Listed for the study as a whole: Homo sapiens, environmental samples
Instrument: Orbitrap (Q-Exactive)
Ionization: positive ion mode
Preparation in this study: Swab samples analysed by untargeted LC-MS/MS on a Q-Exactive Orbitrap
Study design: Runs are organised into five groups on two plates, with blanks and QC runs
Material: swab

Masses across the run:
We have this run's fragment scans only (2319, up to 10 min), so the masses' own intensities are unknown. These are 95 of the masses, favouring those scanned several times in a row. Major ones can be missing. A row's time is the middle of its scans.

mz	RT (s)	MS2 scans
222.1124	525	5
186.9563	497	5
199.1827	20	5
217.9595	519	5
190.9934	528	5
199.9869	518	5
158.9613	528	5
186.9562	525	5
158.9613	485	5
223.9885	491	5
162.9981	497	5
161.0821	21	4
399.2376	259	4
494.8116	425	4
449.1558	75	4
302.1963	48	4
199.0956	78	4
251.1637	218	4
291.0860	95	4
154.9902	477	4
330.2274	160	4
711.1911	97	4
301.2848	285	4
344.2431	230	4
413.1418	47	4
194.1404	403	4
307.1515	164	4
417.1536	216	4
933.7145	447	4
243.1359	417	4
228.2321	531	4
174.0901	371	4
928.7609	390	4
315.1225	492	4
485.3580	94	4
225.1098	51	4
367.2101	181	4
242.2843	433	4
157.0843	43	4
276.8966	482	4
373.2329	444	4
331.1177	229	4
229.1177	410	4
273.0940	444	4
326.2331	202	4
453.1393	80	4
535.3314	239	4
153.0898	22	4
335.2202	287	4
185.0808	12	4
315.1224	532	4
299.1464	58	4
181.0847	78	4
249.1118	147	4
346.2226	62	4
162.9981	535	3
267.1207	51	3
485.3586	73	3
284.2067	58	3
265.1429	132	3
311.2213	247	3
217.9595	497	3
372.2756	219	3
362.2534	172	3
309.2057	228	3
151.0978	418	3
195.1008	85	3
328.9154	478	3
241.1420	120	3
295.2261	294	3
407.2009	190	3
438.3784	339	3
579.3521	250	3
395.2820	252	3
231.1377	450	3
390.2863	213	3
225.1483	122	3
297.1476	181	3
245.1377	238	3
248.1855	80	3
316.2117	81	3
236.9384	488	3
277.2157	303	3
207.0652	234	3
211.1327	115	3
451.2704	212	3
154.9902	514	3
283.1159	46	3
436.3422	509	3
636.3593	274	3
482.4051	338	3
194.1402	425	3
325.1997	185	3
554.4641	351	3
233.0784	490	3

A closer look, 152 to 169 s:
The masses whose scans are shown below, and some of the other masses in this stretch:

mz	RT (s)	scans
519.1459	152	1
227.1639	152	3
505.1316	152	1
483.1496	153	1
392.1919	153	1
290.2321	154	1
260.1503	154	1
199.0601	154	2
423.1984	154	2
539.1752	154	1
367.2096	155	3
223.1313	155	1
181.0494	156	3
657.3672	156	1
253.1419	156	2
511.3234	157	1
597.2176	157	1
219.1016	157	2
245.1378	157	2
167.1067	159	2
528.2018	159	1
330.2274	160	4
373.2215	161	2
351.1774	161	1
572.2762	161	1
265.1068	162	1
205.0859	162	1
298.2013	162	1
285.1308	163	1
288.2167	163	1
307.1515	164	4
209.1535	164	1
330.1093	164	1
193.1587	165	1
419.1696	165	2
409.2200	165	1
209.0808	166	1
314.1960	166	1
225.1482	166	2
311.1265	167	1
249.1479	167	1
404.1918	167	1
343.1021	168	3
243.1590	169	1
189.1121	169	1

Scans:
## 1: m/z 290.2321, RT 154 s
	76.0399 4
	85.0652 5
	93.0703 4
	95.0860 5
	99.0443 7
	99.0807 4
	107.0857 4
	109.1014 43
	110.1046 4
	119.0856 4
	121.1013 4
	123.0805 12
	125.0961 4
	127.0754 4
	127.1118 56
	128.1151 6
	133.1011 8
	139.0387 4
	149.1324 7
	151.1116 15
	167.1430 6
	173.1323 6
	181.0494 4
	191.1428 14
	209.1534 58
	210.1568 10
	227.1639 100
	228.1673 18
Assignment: C15H32NO4+; most likely C15H28O4 as [M+NH4]+. No structure assigned. Confidence 0.86.
Fragment ions:
- 85.0652: C5H9O+
- 95.0860: C7H11+
- 99.0443: C5H7O2+
- 109.1014: C8H13+
- 119.0856: C9H11+
- 127.1118: C8H15O+
- 133.1011: C10H13+
- 149.1324: C11H17+
- 151.1116: C10H15O+
- 173.1323: C13H17+
- 191.1428: C13H19O+
- 209.1534: C13H21O2+
- 227.1639: C13H23O3+

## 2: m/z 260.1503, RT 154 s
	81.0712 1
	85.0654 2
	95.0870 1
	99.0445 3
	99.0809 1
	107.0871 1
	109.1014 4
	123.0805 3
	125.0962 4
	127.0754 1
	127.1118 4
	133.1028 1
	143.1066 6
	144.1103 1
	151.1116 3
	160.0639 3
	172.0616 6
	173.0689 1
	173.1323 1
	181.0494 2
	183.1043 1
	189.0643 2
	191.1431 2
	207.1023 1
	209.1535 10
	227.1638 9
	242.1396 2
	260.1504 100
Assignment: Best ion formula, uncertain: C12H22NO5+. A better scan would help confirm this.

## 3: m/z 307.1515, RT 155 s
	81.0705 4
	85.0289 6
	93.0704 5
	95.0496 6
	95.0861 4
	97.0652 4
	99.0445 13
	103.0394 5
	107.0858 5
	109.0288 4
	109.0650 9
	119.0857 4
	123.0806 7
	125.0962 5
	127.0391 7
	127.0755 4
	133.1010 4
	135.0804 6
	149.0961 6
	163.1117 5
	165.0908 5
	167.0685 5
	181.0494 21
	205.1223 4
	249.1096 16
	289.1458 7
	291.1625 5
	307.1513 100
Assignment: C15H24NaO5+; most likely C15H24O5 as [M+Na]+. No structure assigned. Confidence 0.86.
Fragment ions:
- 81.0705: C6H9+
- 85.0289: C4H5O2+
- 93.0704: C7H9+
- 95.0496: C6H7O+
- 95.0861: C7H11+
- 97.0652: C6H9O+
- 99.0445: C5H7O2+
- 103.0394: C4H7O3+
- 107.0858: C8H11+
- 109.0288: C6H5O2+
- 109.0650: C7H9O+
- 119.0857: C9H11+
- 127.0391: C6H7O3+
- 127.0755: C7H11O2+
- 133.1010: C10H13+
- 149.0961: C10H13O+
- 163.1117: C11H15O+
- 165.0908: C10H13O2+
- 167.0685: C7H12NaO3+
- 181.0494: C9H9O4+
- 205.1223: C13H17O2+
- 249.1096: C12H18NaO4+ loss of C3H6O
- 307.1513: C15H24NaO5+ (precursor)

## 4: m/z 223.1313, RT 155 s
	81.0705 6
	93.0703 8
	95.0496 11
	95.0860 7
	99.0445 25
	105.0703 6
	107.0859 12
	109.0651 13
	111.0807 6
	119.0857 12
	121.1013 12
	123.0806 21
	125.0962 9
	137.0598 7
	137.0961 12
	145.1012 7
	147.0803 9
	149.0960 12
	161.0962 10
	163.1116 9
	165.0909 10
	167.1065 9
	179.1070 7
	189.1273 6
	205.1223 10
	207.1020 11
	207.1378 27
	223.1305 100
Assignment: Mass differences fit C2H4O2 to 163.1116. Fragments with one fitting formula: 163.1116 C11H15O+, 149.0960 C10H13O+, 145.1012 C11H13+, 137.0961 C9H13O+, 119.0857 C9H11+, 111.0807 C7H11O+, 109.0651 C7H9O+, 107.0859 C8H11+, 105.0703 C8H9+, 99.0445 C5H7O2+, 95.0860 C7H11+, 95.0496 C6H7O+, 81.0705 C6H9+.

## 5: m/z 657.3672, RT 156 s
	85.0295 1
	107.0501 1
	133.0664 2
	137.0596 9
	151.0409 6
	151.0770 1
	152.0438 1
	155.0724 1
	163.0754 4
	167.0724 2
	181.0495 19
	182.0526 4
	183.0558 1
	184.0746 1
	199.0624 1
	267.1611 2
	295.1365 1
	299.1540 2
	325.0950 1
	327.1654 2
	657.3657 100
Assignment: [M+Na]+ of C28H58O15, probably HO-PEG14-OH, OCCOCCOCCOCCOCCOCCOCCOCCOCCOCCOCCOCCOCCOCCO. Confidence 0.76. Likely class: Organooxygen compounds. Another ion of the same compound would help confirm this.
Fragment ions:
- 137.0596: C8H9O2+
- 163.0754: C10H11O2+
- 181.0495: C9H9O4+
- 327.1654: C13H27O9+
- 657.3657: C28H58NaO15+ (precursor)

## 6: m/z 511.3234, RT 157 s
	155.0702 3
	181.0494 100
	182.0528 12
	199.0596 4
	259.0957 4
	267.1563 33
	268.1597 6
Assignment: The ion is C26H48NaO8+. A better scan would help confirm this. Confidence 0.95.
Fragment ions:
- 181.0494: C9H9O4+
- 199.0596: C9H11O5+
- 267.1563: C13H24NaO4+

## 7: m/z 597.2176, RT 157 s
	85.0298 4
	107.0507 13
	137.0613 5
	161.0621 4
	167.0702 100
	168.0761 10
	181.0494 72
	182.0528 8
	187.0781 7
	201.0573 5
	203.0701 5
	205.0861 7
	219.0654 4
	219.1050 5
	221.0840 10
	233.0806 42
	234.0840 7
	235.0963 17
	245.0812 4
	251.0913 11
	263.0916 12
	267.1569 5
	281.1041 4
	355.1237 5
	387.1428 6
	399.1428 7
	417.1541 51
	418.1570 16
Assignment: Tentatively COc1cc(C(=O)C2COC(c3cc(OC)c(OC4OC(CO)C(O)C(O)C4O)c(OC)c3)C2CO)cc(OC)c1O or a related isomer (C28H36O14, [M+H]+). Confidence 0.51. Likely class: Lignan glycosides.
Fragment ions:
- 167.0702: C9H11O3+
- 181.0494: C9H9O4+
- 203.0701: C12H11O3+
- 205.0861: C12H13O3+
- 219.0654: C12H11O4+
- 233.0806: C13H13O4+
- 235.0963: C13H15O4+
- 245.0812: C14H13O4+
- 251.0913: C13H15O5+
- 263.0916: C14H15O5+
- 355.1237: C13H23O11+
- 387.1428: C21H23O7+
- 399.1428: C22H23O7+
- 417.1541: C22H25O8+

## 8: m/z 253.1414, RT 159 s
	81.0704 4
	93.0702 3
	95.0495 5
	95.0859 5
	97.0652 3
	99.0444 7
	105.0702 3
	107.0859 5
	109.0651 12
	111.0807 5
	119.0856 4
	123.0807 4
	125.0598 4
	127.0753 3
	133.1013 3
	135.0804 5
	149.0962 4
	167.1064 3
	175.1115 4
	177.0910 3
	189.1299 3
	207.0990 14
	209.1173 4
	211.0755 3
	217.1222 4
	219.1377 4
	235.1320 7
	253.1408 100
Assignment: Best ion formula, uncertain: C12H22NaO4+. The call may need more than this one scan. Confidence 0.54.
Fragment ions:
- 81.0704: C6H9+
- 93.0702: C7H9+
- 95.0495: C6H7O+
- 95.0859: C7H11+
- 97.0652: C6H9O+
- 99.0444: C5H7O2+
- 105.0702: C8H9+
- 107.0859: C8H11+
- 109.0651: C7H9O+
- 111.0807: C7H11O+
- 119.0856: C9H11+
- 125.0598: C7H9O2+
- 127.0753: C7H11O2+
- 133.1013: C10H13+
- 149.0962: C10H13O+
- 167.1064: C10H15O2+
- 175.1115: C12H15O+
- 207.0990: C10H16NaO3+ loss of C2H6O
- 253.1408: C12H22NaO4+ (precursor)

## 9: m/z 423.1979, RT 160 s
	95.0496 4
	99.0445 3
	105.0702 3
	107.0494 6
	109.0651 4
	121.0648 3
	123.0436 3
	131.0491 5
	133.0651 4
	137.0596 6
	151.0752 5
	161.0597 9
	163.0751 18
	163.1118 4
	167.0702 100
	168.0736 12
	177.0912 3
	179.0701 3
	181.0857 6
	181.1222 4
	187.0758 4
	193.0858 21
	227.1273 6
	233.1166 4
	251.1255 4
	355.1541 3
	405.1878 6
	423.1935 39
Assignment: Fragments with one fitting formula: 107.0494 C7H7O+. Formula candidates: C17H31N2O10+, score 0.43; C18H35N2O5S2+, score 0.10.

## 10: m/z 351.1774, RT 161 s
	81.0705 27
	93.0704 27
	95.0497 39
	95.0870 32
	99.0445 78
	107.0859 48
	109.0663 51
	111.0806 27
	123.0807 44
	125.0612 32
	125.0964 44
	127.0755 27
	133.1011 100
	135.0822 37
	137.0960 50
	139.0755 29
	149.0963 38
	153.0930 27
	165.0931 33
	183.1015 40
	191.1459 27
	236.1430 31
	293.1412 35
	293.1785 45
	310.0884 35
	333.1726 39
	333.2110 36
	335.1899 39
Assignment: Fragments with one fitting formula: 149.0963 C10H13O+, 137.0960 C9H13O+, 133.1011 C10H13+, 127.0755 C7H11O2+, 111.0806 C7H11O+, 107.0859 C8H11+, 99.0445 C5H7O2+, 95.0497 C6H7O+, 93.0704 C7H9+, 81.0705 C6H9+.

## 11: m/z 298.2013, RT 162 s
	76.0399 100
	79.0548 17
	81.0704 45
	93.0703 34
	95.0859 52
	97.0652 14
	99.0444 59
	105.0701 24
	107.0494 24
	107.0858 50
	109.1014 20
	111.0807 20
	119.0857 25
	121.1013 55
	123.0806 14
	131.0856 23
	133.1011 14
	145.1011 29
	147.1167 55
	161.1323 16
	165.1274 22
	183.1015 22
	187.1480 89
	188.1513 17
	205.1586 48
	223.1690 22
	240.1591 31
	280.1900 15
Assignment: Tentatively the lipid FA 14:2;O amide of glycine (C16H27NO4, [M+H]+). Confidence 0.55.
Fragment ions:
- 76.0399: C2H6NO2+
- 79.0548: C6H7+
- 81.0704: C6H9+
- 93.0703: C7H9+
- 95.0859: C7H11+
- 97.0652: C6H9O+
- 99.0444: C5H7O2+
- 105.0701: C8H9+
- 107.0494: C7H7O+
- 107.0858: C8H11+
- 109.1014: C8H13+
- 111.0807: C7H11O+
- 119.0857: C9H11+
- 131.0856: C10H11+
- 133.1011: C10H13+
- 145.1011: C11H13+
- 147.1167: C11H15+
- 161.1323: C12H17+
- 165.1274: C11H17O+
- 183.1015: C10H15O3+
- 187.1480: C14H19+
- 205.1586: C14H21O+ loss of C2H7NO3
- 223.1690: C14H23O2+ loss of C2H5NO2
- 240.1591: C13H22NO3+ loss of C3H6O
- 280.1900: C16H26NO3+ loss of H2O

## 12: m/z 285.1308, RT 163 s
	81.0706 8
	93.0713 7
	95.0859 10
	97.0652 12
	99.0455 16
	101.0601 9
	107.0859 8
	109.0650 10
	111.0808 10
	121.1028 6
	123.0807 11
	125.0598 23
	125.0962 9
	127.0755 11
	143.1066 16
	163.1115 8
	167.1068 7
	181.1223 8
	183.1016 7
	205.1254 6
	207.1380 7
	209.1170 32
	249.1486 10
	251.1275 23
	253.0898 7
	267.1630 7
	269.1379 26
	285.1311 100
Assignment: Best ion formula, uncertain: C12H22NaO6+. Another ion of the same compound would help confirm this. Confidence 0.80.
Fragment ions:
- 81.0706: C6H9+
- 95.0859: C7H11+
- 97.0652: C6H9O+
- 101.0601: C5H9O2+
- 107.0859: C8H11+
- 109.0650: C7H9O+
- 111.0808: C7H11O+
- 125.0598: C7H9O2+
- 127.0755: C7H11O2+
- 143.1066: C8H15O2+
- 163.1115: C11H15O+
- 167.1068: C10H15O2+
- 181.1223: C11H17O2+
- 183.1016: C10H15O3+
- 209.1170: C12H17O3+
- 285.1311: C12H22NaO6+ (precursor)

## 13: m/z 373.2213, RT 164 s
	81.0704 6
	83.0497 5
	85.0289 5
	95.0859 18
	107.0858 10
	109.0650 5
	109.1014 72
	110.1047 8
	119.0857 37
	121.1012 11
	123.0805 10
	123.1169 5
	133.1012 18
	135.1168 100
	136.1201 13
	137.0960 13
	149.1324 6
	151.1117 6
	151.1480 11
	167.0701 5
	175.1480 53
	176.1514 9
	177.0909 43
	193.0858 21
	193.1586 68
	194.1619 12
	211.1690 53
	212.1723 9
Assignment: C19H33O7+; most likely C19H32O7 as [M+H]+. No structure assigned. Confidence 0.97. Likely class: Fatty Acyls.
Fragment ions:
- 81.0704: C6H9+
- 83.0497: C5H7O+
- 85.0289: C4H5O2+
- 95.0859: C7H11+
- 107.0858: C8H11+
- 109.0650: C7H9O+
- 109.1014: C8H13+
- 119.0857: C9H11+
- 123.1169: C9H15+
- 133.1012: C10H13+
- 135.1168: C10H15+
- 137.0960: C9H13O+
- 149.1324: C11H17+
- 151.1117: C10H15O+
- 151.1480: C11H19+
- 167.0701: C9H11O3+
- 175.1480: C13H19+
- 177.0909: C11H13O2+
- 193.0858: C11H13O3+
- 193.1586: C13H21O+
- 211.1690: C13H23O2+
Ranked candidates for C19H32O7 [M+H]+:
- CC1=CC(=O)CC(C)(C)C1CCC(C)OC1OC(CO)C(O)C(O)C1O: 0.12
- none of these: 0.88

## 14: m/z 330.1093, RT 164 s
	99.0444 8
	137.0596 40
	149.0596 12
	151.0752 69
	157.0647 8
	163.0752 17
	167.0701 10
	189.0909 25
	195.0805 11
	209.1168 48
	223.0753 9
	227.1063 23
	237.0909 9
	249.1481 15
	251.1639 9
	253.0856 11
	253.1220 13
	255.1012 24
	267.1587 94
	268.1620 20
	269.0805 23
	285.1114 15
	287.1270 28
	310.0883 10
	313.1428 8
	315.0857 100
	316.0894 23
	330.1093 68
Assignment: Reads as calcium adduct ion (CaC12H22N2O6+). Confidence 0.56.

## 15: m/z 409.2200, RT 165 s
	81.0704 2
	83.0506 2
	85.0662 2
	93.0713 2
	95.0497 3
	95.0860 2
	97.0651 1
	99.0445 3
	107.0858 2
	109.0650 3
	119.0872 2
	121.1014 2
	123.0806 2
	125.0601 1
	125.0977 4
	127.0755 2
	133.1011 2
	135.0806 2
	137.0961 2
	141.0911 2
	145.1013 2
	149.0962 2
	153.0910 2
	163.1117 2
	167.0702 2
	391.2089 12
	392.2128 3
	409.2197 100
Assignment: C20H34NaO7+; most likely C20H34O7 as [M+Na]+. No structure assigned. Confidence 0.86.
Fragment ions:
- 81.0704: C6H9+
- 95.0497: C6H7O+
- 95.0860: C7H11+
- 97.0651: C6H9O+
- 99.0445: C5H7O2+
- 107.0858: C8H11+
- 109.0650: C7H9O+
- 125.0601: C7H9O2+
- 127.0755: C7H11O2+
- 133.1011: C10H13+
- 137.0961: C9H13O+
- 141.0911: C8H13O2+
- 145.1013: C11H13+
- 149.0962: C10H13O+
- 153.0910: C9H13O2+
- 163.1117: C11H15O+
- 167.0702: C9H11O3+
- 391.2089: C20H32NaO6+ loss of H2O
- 409.2197: C20H34NaO7+ (precursor)

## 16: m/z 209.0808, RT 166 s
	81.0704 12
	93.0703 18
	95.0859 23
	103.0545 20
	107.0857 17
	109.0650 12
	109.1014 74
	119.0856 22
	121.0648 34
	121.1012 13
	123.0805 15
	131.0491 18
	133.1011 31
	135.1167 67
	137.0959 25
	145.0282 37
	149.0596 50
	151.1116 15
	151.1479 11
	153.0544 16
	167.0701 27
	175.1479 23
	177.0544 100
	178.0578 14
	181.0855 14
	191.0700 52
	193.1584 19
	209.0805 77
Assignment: [M+H]+ of C11H12O4; best candidate, uncertain: Sinapaldehyde, COc1cc(C=CC=O)cc(OC)c1O. Confidence 0.53.
Fragment ions:
- 81.0704: C6H9+
- 93.0703: C7H9+
- 95.0859: C7H11+
- 103.0545: C8H7+
- 107.0857: C8H11+
- 109.0650: C7H9O+
- 109.1014: C8H13+ loss of C3O4
- 119.0856: C9H11+ loss of C2H2O4
- 121.0648: C8H9O+ loss of C3H4O3
- 131.0491: C9H7O+ loss of C2H6O3
- 137.0959: C9H13O+ loss of C2O3
- 145.0282: C9H5O2+
- 149.0596: C9H9O2+ loss of C2H4O2
- 153.0544: C8H9O3+ loss of C3H4O
- 167.0701: C9H11O3+ loss of C2H2O
- 177.0544: C10H9O3+ loss of CH4O
- 181.0855: C10H13O3+ loss of CO
- 191.0700: C11H11O3+ loss of H2O
- 209.0805: C11H13O4+ (precursor)
Ranked candidates for C11H12O4 [M+H]+:
- Sinapaldehyde, COc1cc(C=CC=O)cc(OC)c1O: 0.53
- none of these: 0.47

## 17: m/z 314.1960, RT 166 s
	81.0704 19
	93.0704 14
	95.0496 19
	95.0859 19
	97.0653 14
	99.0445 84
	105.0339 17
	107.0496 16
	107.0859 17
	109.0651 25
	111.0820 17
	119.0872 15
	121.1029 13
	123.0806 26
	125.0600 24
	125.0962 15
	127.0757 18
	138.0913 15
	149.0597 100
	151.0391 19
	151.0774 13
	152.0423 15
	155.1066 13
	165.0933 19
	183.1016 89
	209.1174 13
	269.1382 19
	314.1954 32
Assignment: Best ion formula, uncertain: C16H28NO5+. Confidence 0.81.
Fragment ions:
- 81.0704: C6H9+
- 93.0704: C7H9+
- 95.0496: C6H7O+
- 95.0859: C7H11+
- 97.0653: C6H9O+
- 99.0445: C5H7O2+
- 105.0339: C7H5O+
- 107.0496: C7H7O+
- 107.0859: C8H11+
- 109.0651: C7H9O+
- 125.0600: C7H9O2+
- 127.0757: C7H11O2+
- 138.0913: C8H12NO+
- 149.0597: C9H9O2+
- 151.0391: C8H7O3+
- 155.1066: C9H15O2+
- 183.1016: C10H15O3+
- 209.1174: C12H17O3+
- 269.1382: C14H21O5+ loss of C2H7N
- 314.1954: C16H28NO5+ (precursor)

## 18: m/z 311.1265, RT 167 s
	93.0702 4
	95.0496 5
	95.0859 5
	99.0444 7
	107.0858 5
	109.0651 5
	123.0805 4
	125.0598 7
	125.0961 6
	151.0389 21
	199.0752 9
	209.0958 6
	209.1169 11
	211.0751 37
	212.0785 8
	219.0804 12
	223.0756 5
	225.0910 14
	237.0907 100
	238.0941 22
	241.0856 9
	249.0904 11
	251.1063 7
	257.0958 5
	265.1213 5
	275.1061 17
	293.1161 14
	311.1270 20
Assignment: Best ion formula, uncertain: C19H19O4+. A better scan would help confirm this. Confidence 0.64.
Fragment ions:
- 93.0702: C7H9+
- 95.0496: C6H7O+
- 95.0859: C7H11+
- 99.0444: C5H7O2+
- 107.0858: C8H11+
- 109.0651: C7H9O+
- 125.0598: C7H9O2+
- 151.0389: C8H7O3+
- 199.0752: C13H11O2+
- 209.0958: C15H13O+
- 211.0751: C14H11O2+
- 219.0804: C16H11O+ loss of C3H8O3
- 223.0756: C15H11O2+ loss of C4H8O2
- 225.0910: C15H13O2+ loss of C4H6O2
- 237.0907: C16H13O2+ loss of C3H6O2
- 241.0856: C15H13O3+ loss of C4H6O
- 249.0904: C17H13O2+ loss of C2H6O2
- 251.1063: C17H15O2+ loss of C2H4O2
- 257.0958: C19H13O+ loss of 3 H2O
- 265.1213: C18H17O2+ loss of CH2O2
- 275.1061: C19H15O2+ loss of 2 H2O
- 311.1270: C19H19O4+ (precursor)
Ranked candidates for C19H18O4 [M+H]+:
- O=C1CCc2ccc(O)c(c2)-c2cc(ccc2O)CCC2OC12: 0.10
- O=C1C=CCCc2ccc(O)c(c2)-c2cc(ccc2O)CC1O: 0.04
- none of these: 0.86

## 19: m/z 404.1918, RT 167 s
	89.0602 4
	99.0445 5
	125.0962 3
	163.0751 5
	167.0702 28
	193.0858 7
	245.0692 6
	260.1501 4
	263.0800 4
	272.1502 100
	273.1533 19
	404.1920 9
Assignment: C19H26N5O5+; most likely C19H25N5O5 as [M+H]+. No structure assigned. Confidence 0.84.
Fragment ions:
- 99.0445: C5H7O2+
- 163.0751: C10H11O2+
- 167.0702: C9H11O3+
- 193.0858: C11H13O3+
- 272.1502: C14H18N5O+
- 404.1920: C19H26N5O5+ (precursor)
Ranked candidates for C19H25N5O5 [M+H]+:
- CCCCCC(=O)Cc1cnc2c3ncn(C4OC(CO)C(O)C4O)c3ncn12 (in silico): 0.18
- Nc1nc(C#CCCCC2(O)CCC2)nc2c1ncn2C1OC(CO)C(O)C1O: 0.03
- none of these: 0.79

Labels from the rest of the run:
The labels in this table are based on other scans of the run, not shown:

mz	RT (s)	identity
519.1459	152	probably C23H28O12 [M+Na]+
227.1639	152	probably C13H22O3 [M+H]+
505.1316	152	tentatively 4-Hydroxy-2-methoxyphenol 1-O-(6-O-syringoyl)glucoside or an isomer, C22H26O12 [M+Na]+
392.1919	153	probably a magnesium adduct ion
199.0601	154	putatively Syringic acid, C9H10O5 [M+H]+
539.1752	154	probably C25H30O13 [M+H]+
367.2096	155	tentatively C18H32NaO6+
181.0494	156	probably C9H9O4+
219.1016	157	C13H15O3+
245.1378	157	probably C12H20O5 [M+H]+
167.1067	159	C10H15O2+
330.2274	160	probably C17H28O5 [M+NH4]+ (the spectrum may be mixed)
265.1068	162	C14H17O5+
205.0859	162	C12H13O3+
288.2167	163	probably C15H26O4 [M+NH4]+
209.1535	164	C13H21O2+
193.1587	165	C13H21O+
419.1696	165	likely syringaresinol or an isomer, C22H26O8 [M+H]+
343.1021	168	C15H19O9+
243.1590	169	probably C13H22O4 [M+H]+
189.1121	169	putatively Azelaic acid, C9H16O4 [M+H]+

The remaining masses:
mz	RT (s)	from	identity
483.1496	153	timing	probably [M+H]+ of the molecule that gives 505.1316 (C22H26O12)
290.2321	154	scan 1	probably C15H28O4 [M+NH4]+
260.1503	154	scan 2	tentatively C12H22NO5+
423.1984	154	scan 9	unlabelled
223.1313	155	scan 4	unlabelled
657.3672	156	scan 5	likely HO-PEG14-OH, C28H58O15 [M+Na]+, usually a lab contaminant
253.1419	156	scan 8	tentatively C12H22NaO4+
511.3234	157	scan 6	probably C26H48NaO8+
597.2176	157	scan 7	tentatively COc1cc(C(=O)C2COC(c3cc(OC)c(OC4OC(CO)C(O)C(O)C4O)c(OC)c3)C2CO)cc(OC)c1O or an isomer, C28H36O14 [M+H]+
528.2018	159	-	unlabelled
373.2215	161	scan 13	probably C19H32O7 [M+H]+
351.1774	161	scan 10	unlabelled
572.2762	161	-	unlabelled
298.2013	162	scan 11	tentatively FA 14:2;O amide of glycine, C16H27NO4 [M+H]+
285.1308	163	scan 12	tentatively C12H22NaO6+
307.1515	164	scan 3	probably C15H24O5 [M+Na]+
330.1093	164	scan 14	probably a calcium adduct ion
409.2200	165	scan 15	probably C20H34O7 [M+Na]+
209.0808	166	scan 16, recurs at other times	tentatively Sinapaldehyde, C11H12O4 [M+H]+ (perhaps background, or a peak's tail)
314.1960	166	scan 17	tentatively C16H28NO5+
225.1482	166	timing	probably [M+H-H2O]+ of the molecule that gives 243.1590 (C13H22O4)
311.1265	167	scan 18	tentatively C19H19O4+
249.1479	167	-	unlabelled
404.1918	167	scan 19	probably C19H25N5O5 [M+H]+

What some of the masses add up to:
- At 152 s, 2 masses probably come from one molecule, tentatively 4-Hydroxy-2-methoxyphenol 1-O-(6-O-syringoyl)glucoside or an isomer (C22H26O12): 505.1316 [M+Na]+ and 483.1496 [M+H]+.
- At 169 s, 2 masses probably come from one molecule, C13H22O4: 243.1590 [M+H]+ and 225.1482 [M+H-H2O]+.